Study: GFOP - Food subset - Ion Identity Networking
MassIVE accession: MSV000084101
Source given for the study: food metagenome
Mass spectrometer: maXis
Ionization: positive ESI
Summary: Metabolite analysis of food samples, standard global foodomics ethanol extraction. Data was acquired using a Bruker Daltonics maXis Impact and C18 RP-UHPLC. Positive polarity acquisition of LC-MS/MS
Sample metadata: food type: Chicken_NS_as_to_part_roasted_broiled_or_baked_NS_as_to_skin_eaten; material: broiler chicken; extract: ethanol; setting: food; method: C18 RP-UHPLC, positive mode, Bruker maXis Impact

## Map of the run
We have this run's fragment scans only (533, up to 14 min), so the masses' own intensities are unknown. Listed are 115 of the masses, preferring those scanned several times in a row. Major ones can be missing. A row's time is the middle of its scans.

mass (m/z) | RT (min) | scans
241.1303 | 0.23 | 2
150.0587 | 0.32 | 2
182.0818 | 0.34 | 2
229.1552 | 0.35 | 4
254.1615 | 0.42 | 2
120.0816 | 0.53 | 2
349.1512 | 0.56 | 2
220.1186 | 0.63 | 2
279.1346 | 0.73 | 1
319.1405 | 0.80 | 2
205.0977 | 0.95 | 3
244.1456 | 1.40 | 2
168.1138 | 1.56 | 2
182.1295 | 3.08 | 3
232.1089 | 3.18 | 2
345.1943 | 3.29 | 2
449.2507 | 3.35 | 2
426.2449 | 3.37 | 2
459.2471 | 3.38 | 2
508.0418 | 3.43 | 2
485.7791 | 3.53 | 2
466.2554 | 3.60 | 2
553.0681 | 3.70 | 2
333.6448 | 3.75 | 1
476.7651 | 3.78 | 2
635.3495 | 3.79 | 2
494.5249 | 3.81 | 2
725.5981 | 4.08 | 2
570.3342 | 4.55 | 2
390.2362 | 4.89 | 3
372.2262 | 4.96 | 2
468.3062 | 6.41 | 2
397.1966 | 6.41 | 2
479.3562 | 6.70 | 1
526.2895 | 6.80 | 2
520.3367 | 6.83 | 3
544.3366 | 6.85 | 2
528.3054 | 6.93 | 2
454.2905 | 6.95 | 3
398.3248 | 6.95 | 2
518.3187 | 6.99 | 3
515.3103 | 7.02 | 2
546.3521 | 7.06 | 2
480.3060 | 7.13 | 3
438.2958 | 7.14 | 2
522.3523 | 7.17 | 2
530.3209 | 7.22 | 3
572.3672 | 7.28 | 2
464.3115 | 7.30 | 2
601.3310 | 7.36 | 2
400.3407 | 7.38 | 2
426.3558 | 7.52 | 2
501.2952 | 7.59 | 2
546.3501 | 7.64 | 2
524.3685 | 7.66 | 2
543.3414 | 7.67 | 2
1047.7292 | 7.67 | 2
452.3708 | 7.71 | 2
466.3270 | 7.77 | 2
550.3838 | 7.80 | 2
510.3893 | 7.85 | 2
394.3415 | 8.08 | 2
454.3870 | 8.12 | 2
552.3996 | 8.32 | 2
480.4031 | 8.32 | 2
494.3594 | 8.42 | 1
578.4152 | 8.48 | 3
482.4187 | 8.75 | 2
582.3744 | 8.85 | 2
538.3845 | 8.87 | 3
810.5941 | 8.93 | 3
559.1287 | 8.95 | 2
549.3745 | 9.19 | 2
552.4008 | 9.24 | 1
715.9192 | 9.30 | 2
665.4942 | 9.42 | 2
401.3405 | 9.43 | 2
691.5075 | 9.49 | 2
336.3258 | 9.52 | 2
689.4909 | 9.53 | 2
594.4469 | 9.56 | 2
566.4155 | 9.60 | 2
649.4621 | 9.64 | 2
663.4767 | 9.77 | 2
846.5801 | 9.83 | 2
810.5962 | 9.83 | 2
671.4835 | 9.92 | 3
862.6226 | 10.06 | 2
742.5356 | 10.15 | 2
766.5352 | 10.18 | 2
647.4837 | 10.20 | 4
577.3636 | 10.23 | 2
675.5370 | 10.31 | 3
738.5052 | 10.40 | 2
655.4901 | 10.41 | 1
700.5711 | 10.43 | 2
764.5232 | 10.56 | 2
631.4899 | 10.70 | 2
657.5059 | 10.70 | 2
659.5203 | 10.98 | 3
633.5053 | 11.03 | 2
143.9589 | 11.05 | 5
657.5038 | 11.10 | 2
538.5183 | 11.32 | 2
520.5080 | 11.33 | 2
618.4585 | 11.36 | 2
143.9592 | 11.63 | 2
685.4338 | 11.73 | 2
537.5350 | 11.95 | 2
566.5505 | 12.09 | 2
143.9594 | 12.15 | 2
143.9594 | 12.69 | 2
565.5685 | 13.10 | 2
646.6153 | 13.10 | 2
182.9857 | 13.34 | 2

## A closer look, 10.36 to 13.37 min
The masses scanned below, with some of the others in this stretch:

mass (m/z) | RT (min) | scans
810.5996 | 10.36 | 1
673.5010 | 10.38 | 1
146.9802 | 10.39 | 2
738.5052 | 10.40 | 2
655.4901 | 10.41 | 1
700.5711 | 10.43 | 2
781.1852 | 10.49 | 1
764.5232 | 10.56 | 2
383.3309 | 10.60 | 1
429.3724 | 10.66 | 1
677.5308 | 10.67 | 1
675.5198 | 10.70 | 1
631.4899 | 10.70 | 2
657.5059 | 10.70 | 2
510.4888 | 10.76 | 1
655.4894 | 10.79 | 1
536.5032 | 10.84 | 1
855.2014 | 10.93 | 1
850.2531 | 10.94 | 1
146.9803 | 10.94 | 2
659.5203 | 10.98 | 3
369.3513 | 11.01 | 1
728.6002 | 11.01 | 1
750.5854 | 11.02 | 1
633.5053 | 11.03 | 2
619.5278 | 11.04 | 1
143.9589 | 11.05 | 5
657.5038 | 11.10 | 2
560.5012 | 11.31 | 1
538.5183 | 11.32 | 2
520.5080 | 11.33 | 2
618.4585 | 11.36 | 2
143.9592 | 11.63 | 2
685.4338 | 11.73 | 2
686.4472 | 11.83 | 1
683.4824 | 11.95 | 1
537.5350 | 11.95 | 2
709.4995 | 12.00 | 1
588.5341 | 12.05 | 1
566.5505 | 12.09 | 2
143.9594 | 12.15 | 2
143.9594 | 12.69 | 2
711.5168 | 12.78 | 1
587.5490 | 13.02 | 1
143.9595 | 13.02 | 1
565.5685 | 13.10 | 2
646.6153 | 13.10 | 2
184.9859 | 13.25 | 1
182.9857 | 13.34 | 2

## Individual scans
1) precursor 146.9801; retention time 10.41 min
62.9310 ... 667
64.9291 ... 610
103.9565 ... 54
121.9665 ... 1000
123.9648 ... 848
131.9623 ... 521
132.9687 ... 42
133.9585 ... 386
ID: Reads as inorganic or metal-containing ion. Estimated probability 0.80.

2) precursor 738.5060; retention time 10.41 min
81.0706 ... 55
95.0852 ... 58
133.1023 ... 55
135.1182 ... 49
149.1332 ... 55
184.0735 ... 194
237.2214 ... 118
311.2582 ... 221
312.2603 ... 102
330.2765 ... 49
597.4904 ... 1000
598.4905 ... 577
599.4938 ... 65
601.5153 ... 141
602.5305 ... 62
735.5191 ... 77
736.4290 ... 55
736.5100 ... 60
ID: The ion is C41H73NO8P+. Estimated probability 1.00. Class: Glycerophospholipids.
Annotated peaks:
  597.4904 C39H65O4+
  311.2582 C19H35O3+
  237.2214 C16H29O+
  149.1332 C11H17+
  133.1023 C10H13+
  95.0852 C7H11+
  81.0706 C6H9+

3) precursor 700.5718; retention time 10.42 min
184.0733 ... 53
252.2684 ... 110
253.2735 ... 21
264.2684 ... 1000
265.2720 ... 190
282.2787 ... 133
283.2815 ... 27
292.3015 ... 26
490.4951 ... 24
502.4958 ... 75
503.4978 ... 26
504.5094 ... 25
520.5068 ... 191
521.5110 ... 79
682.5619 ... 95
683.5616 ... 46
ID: hexosylceramide; HexCer 18:1;O2/16:0; C40H77NO8; [M+H]+.
Annotated peaks:
  682.5619 C40H76NO7+ loss of H2O
  520.5068 C34H66NO2+
  502.4958 C34H64NO+
  282.2787 C18H36NO+
  264.2684 C18H34N+
  252.2684 C17H34N+

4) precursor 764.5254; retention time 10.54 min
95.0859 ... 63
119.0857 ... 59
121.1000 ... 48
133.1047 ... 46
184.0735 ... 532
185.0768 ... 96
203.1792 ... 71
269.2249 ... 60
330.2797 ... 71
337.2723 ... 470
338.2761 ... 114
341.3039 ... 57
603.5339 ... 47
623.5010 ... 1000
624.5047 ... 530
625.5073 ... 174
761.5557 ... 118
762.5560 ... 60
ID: The ion is C43H75NO8P+. Estimated probability 1.00. Class: Glycerophospholipids.
Annotated peaks:
  603.5339 C39H71O4+
  341.3039 C21H41O3+
  337.2723 C21H37O3+
  330.2797 C22H36NO+
  269.2249 C20H29+
  203.1792 C15H23+
  121.1000 C9H13+
  119.0857 C9H11+
  95.0859 C7H11+

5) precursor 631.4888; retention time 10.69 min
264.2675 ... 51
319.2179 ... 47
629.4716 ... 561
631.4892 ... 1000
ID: Best ion formula, uncertain: C39H67O6+. This scan alone may not settle the call.

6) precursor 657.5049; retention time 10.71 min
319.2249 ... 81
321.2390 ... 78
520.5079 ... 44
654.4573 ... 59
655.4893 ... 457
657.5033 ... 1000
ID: The ion is C39H70NaO6+. This scan alone may not settle the call.

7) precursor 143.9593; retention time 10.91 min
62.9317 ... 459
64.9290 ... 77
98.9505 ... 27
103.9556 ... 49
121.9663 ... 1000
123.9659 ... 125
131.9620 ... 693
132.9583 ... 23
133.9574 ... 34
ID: Reads as inorganic or metal-containing ion. Estimated probability 0.80.

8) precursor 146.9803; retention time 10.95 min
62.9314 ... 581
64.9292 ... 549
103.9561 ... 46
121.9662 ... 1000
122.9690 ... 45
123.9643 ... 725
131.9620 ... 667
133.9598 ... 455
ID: Reads as inorganic or metal-containing ion. Estimated probability 0.80.

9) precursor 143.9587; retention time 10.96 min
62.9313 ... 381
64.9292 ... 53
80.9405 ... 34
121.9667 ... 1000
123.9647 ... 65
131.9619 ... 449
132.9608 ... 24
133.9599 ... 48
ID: Reads as inorganic or metal-containing ion. Estimated probability 0.80.

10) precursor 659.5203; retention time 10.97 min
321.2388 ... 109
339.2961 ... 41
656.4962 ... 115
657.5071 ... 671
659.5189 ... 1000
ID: The ion is C39H72NaO6+.

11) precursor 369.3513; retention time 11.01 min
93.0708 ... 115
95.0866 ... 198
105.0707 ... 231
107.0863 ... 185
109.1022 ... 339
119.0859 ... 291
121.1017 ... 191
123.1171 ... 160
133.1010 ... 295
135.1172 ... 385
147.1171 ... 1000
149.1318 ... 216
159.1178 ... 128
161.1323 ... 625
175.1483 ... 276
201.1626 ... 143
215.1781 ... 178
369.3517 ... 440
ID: The ion is C27H45+. Estimated probability 1.00. Class: Steroids and steroid derivatives.
Annotated peaks:
  369.3517 precursor
  215.1781 C16H23+
  201.1626 C15H21+
  175.1483 C13H19+
  161.1323 C12H17+
  159.1178 C12H15+
  149.1318 C11H17+
  147.1171 C11H15+
  135.1172 C10H15+
  133.1010 C10H13+
  123.1171 C9H15+
  121.1017 C9H13+
  119.0859 C9H11+
  109.1022 C8H13+
  107.0863 C8H11+
  105.0707 C8H9+
  95.0866 C7H11+
  93.0708 C7H9+

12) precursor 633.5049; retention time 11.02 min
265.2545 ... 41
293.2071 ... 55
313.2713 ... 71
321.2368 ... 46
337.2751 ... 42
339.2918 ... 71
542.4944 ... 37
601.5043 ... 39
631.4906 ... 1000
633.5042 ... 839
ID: Best ion formula, uncertain: C37H70NaO6+.

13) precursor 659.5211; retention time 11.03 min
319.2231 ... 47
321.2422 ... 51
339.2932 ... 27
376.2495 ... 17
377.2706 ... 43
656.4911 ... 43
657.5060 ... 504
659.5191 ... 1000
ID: The ion is C39H72NaO6+.

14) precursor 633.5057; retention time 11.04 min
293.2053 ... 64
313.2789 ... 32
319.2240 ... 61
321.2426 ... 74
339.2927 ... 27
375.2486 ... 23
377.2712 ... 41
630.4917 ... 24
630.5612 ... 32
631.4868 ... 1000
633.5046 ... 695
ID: Best ion formula, uncertain: C37H70NaO6+.

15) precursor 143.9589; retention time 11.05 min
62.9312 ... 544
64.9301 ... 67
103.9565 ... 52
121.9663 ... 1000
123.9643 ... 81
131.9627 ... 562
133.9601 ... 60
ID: Reads as inorganic or metal-containing ion. Estimated probability 0.80.

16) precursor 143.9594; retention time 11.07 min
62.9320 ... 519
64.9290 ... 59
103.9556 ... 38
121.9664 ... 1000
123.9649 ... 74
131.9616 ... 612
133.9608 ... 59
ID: Reads as inorganic or metal-containing ion. Estimated probability 0.80.

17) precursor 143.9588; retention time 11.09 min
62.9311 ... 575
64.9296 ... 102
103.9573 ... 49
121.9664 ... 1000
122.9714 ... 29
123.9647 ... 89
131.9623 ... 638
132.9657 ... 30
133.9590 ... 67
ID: Reads as inorganic or metal-containing ion. Estimated probability 0.80.

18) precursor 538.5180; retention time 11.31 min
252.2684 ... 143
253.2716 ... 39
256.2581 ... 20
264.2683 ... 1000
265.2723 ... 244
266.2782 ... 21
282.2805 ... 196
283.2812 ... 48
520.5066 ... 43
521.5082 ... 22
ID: The fragments point to ceramide: Cer 18:1;O2/16:0, C34H67NO3, [M+H]+.
Annotated peaks:
  520.5066 C34H66NO2+ loss of H2O
  282.2805 C18H36NO+
  264.2683 C18H34N+
  252.2684 C17H34N+

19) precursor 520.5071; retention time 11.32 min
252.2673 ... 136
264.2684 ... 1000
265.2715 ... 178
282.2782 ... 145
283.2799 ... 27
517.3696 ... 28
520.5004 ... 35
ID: Appears at about the same time as scan 18, and the two masses fit one molecule, C34H67NO3, as [M+H]+ there and [M+H-H2O]+ here. ceramide; Cer 18:1;O2/16:0; C34H67NO3; [M+H-H2O]+.
Annotated peaks:
  282.2782 C18H36NO+
  264.2684 C18H34N+
  252.2673 C17H34N+

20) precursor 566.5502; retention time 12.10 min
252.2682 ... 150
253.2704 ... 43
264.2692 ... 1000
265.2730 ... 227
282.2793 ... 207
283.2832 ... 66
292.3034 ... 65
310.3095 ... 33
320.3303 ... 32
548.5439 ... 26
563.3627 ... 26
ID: ceramide; Cer 18:1;O2/18:0; C36H71NO3; [M+H]+.
Annotated peaks:
  282.2793 C18H36NO+
  264.2692 C18H34N+
  252.2682 C17H34N+

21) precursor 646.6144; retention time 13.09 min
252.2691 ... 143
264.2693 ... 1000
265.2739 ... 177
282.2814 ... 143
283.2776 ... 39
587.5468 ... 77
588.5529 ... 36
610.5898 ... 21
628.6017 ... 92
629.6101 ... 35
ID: Cer 18:1;O2/24:2, C42H79NO3, [M+H]+; ceramide by its class-specific fragments.
Annotated peaks:
  628.6017 C42H78NO2+ loss of H2O
  282.2814 C18H36NO+
  264.2693 C18H34N+
  252.2691 C17H34N+

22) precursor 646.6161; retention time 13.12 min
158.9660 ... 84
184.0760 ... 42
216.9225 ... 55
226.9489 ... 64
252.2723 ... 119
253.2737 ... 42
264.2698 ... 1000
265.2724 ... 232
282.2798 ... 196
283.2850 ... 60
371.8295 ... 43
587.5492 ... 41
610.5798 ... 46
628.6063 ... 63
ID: Probably Cer 42:3;O2, C42H79NO3, as [M+H]+. This scan alone may not settle the call. Estimated probability 0.74.
Annotated peaks:
  628.6063 C42H78NO2+ loss of H2O
  282.2798 C18H36NO+
  264.2698 C18H34N+

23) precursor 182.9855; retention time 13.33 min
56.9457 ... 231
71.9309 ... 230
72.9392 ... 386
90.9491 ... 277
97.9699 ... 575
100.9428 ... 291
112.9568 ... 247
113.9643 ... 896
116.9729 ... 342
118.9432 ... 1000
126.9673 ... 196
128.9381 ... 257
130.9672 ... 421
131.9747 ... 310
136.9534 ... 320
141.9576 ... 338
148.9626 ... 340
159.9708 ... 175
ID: Reads as inorganic or metal-containing ion. Estimated probability 0.80.

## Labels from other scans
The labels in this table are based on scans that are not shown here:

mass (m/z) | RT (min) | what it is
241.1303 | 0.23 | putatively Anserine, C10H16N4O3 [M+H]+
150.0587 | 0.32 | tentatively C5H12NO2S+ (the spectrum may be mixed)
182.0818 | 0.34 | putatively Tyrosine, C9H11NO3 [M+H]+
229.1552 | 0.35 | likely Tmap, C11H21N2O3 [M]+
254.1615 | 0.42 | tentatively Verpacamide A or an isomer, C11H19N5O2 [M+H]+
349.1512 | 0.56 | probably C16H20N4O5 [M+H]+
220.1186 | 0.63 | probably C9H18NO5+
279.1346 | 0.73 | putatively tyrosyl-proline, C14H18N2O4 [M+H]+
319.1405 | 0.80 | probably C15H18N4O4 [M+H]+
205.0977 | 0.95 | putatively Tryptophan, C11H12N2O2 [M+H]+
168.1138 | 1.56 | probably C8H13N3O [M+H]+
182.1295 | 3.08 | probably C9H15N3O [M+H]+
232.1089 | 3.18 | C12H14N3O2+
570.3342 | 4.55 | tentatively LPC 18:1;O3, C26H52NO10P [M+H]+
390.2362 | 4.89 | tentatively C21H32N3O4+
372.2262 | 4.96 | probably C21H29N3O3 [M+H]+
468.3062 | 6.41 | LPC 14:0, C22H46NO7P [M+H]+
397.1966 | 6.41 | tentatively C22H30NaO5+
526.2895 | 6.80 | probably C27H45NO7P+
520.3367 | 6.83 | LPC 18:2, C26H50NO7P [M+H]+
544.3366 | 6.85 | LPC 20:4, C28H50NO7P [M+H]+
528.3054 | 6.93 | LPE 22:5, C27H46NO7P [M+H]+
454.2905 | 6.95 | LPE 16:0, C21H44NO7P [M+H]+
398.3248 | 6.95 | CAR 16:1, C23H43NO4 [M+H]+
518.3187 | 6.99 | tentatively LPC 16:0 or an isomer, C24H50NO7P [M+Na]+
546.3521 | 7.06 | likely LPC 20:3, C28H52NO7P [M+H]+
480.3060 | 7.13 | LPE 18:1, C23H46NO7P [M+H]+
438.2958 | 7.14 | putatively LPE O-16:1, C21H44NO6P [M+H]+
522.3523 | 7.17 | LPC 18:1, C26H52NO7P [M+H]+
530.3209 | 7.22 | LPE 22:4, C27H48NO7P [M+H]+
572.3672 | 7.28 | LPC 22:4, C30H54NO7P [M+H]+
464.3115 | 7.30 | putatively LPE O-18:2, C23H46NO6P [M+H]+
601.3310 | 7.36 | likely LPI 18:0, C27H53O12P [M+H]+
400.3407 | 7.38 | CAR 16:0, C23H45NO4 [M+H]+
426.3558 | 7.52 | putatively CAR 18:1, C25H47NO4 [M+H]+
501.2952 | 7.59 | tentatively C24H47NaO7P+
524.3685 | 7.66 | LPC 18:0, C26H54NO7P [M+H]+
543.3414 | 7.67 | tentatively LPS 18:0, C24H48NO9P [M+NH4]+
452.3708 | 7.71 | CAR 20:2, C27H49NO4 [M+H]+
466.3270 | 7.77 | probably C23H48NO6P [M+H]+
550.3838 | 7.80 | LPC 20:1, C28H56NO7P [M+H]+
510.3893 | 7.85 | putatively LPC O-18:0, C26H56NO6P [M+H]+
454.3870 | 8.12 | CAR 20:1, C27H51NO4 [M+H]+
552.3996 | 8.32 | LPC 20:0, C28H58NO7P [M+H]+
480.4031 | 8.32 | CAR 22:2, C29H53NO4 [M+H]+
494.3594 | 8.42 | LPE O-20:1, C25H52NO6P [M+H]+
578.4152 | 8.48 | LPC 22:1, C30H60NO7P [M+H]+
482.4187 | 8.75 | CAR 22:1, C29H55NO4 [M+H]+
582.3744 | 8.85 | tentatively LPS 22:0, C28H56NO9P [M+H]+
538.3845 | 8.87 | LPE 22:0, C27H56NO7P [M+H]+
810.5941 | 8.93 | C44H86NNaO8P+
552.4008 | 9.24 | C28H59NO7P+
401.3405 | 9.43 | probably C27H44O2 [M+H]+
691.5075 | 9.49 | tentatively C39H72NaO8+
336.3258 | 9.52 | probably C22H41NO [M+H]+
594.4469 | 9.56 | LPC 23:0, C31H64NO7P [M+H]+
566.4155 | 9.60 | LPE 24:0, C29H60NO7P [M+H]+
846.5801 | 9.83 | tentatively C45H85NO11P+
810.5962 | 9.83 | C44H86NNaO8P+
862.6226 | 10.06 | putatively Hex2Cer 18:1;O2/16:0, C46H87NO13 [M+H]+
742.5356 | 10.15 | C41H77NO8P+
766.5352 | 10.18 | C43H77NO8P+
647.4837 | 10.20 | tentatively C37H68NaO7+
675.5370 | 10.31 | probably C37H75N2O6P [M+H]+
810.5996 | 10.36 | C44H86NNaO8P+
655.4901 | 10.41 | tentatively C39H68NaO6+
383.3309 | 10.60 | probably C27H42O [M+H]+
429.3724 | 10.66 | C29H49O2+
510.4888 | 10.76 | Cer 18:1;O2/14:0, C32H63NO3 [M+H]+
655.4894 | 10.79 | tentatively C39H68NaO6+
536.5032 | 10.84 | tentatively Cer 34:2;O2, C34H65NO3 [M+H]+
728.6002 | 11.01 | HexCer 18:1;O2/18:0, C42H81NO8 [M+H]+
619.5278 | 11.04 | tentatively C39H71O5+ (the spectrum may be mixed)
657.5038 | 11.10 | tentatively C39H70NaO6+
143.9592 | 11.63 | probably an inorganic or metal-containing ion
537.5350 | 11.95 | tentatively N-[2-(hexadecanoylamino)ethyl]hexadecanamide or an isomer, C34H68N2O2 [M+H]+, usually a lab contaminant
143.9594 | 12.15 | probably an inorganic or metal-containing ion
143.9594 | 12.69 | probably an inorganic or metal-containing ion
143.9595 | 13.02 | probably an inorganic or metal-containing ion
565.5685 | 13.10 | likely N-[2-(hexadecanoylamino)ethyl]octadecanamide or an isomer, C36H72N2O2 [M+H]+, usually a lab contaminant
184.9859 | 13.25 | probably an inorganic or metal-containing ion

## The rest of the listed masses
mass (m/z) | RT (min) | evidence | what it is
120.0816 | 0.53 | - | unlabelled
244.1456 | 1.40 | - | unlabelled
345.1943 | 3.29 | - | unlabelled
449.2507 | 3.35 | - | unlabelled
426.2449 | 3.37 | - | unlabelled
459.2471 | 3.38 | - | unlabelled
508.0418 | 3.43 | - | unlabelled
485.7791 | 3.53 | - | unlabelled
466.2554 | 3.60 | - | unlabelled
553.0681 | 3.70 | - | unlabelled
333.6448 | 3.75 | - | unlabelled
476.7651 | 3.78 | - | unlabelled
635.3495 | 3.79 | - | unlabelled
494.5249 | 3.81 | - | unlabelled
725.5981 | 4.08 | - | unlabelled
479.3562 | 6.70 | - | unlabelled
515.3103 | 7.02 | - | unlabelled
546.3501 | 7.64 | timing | probably [M+Na]+ of the molecule that gives 524.3685 (LPC 18:0)
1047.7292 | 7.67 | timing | probably [2M+H]+ of the molecule that gives 524.3685 (LPC 18:0)
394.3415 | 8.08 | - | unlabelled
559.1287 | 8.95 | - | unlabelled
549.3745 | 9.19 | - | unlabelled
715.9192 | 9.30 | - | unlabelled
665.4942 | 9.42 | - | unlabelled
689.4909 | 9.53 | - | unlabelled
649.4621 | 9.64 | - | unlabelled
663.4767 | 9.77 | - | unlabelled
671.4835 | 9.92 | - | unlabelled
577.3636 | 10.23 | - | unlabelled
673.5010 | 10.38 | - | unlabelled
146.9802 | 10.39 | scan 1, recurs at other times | probably an inorganic or metal-containing ion (perhaps background, or a peak's tail)
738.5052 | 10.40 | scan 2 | C41H73NO8P+
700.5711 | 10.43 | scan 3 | HexCer 18:1;O2/16:0, C40H77NO8 [M+H]+
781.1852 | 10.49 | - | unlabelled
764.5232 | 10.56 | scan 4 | C43H75NO8P+
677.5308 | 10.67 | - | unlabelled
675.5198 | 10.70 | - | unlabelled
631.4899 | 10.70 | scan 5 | tentatively C39H67O6+
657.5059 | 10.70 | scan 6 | probably C39H70NaO6+
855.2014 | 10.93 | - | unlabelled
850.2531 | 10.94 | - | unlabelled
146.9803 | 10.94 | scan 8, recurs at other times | probably an inorganic or metal-containing ion (perhaps background, or a peak's tail)
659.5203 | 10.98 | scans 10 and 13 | probably C39H72NaO6+
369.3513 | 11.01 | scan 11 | C27H45+
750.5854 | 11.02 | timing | probably [M+Na]+ of the molecule that gives 728.6002 (HexCer 18:1;O2/18:0)
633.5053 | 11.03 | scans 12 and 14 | tentatively C37H70NaO6+
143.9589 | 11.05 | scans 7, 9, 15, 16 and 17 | probably an inorganic or metal-containing ion
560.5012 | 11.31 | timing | probably [M+Na]+ of the molecule that gives 538.5183 (Cer 18:1;O2/16:0)
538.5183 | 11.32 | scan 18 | Cer 18:1;O2/16:0, C34H67NO3 [M+H]+
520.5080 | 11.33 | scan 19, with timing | probably [M+H-H2O]+ of the molecule that gives 538.5183 (Cer 18:1;O2/16:0)
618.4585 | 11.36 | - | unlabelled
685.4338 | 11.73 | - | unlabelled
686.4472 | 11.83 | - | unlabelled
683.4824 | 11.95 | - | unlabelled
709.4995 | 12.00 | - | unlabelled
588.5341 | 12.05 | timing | probably [M+Na]+ of the molecule that gives 566.5505 (Cer 18:1;O2/18:0)
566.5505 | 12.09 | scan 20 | Cer 18:1;O2/18:0, C36H71NO3 [M+H]+
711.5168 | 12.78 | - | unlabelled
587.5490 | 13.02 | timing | probably [M+Na]+ of the molecule that gives 565.5685 (likely N-[2-(hexadecanoylamino)ethyl]octadecanamide or an isomer), usually a lab contaminant
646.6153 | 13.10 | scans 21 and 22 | Cer 18:1;O2/24:2, C42H79NO3 [M+H]+
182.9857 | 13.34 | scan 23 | probably an inorganic or metal-containing ion

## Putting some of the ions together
- At 7.66 min, 3 masses probably come from one molecule, LPC 18:0 (C26H54NO7P): 524.3685 [M+H]+, 546.3501 [M+Na]+ and 1047.7292 [2M+H]+.
- At 11.01 min, 2 masses probably come from one molecule, HexCer 18:1;O2/18:0 (C42H81NO8): 728.6002 [M+H]+ and 750.5854 [M+Na]+.
- At 11.32 min, 3 masses probably come from one molecule, Cer 18:1;O2/16:0 (C34H67NO3): 538.5183 [M+H]+, 560.5012 [M+Na]+ and 520.5080 [M+H-H2O]+.
- At 12.09 min, 2 masses probably come from one molecule, Cer 18:1;O2/18:0 (C36H71NO3): 566.5505 [M+H]+ and 588.5341 [M+Na]+.
- At 13.10 min, 2 masses probably come from one molecule, likely N-[2-(hexadecanoylamino)ethyl]octadecanamide or an isomer (C36H72N2O2), usually a lab contaminant: 565.5685 [M+H]+ and 587.5490 [M+Na]+.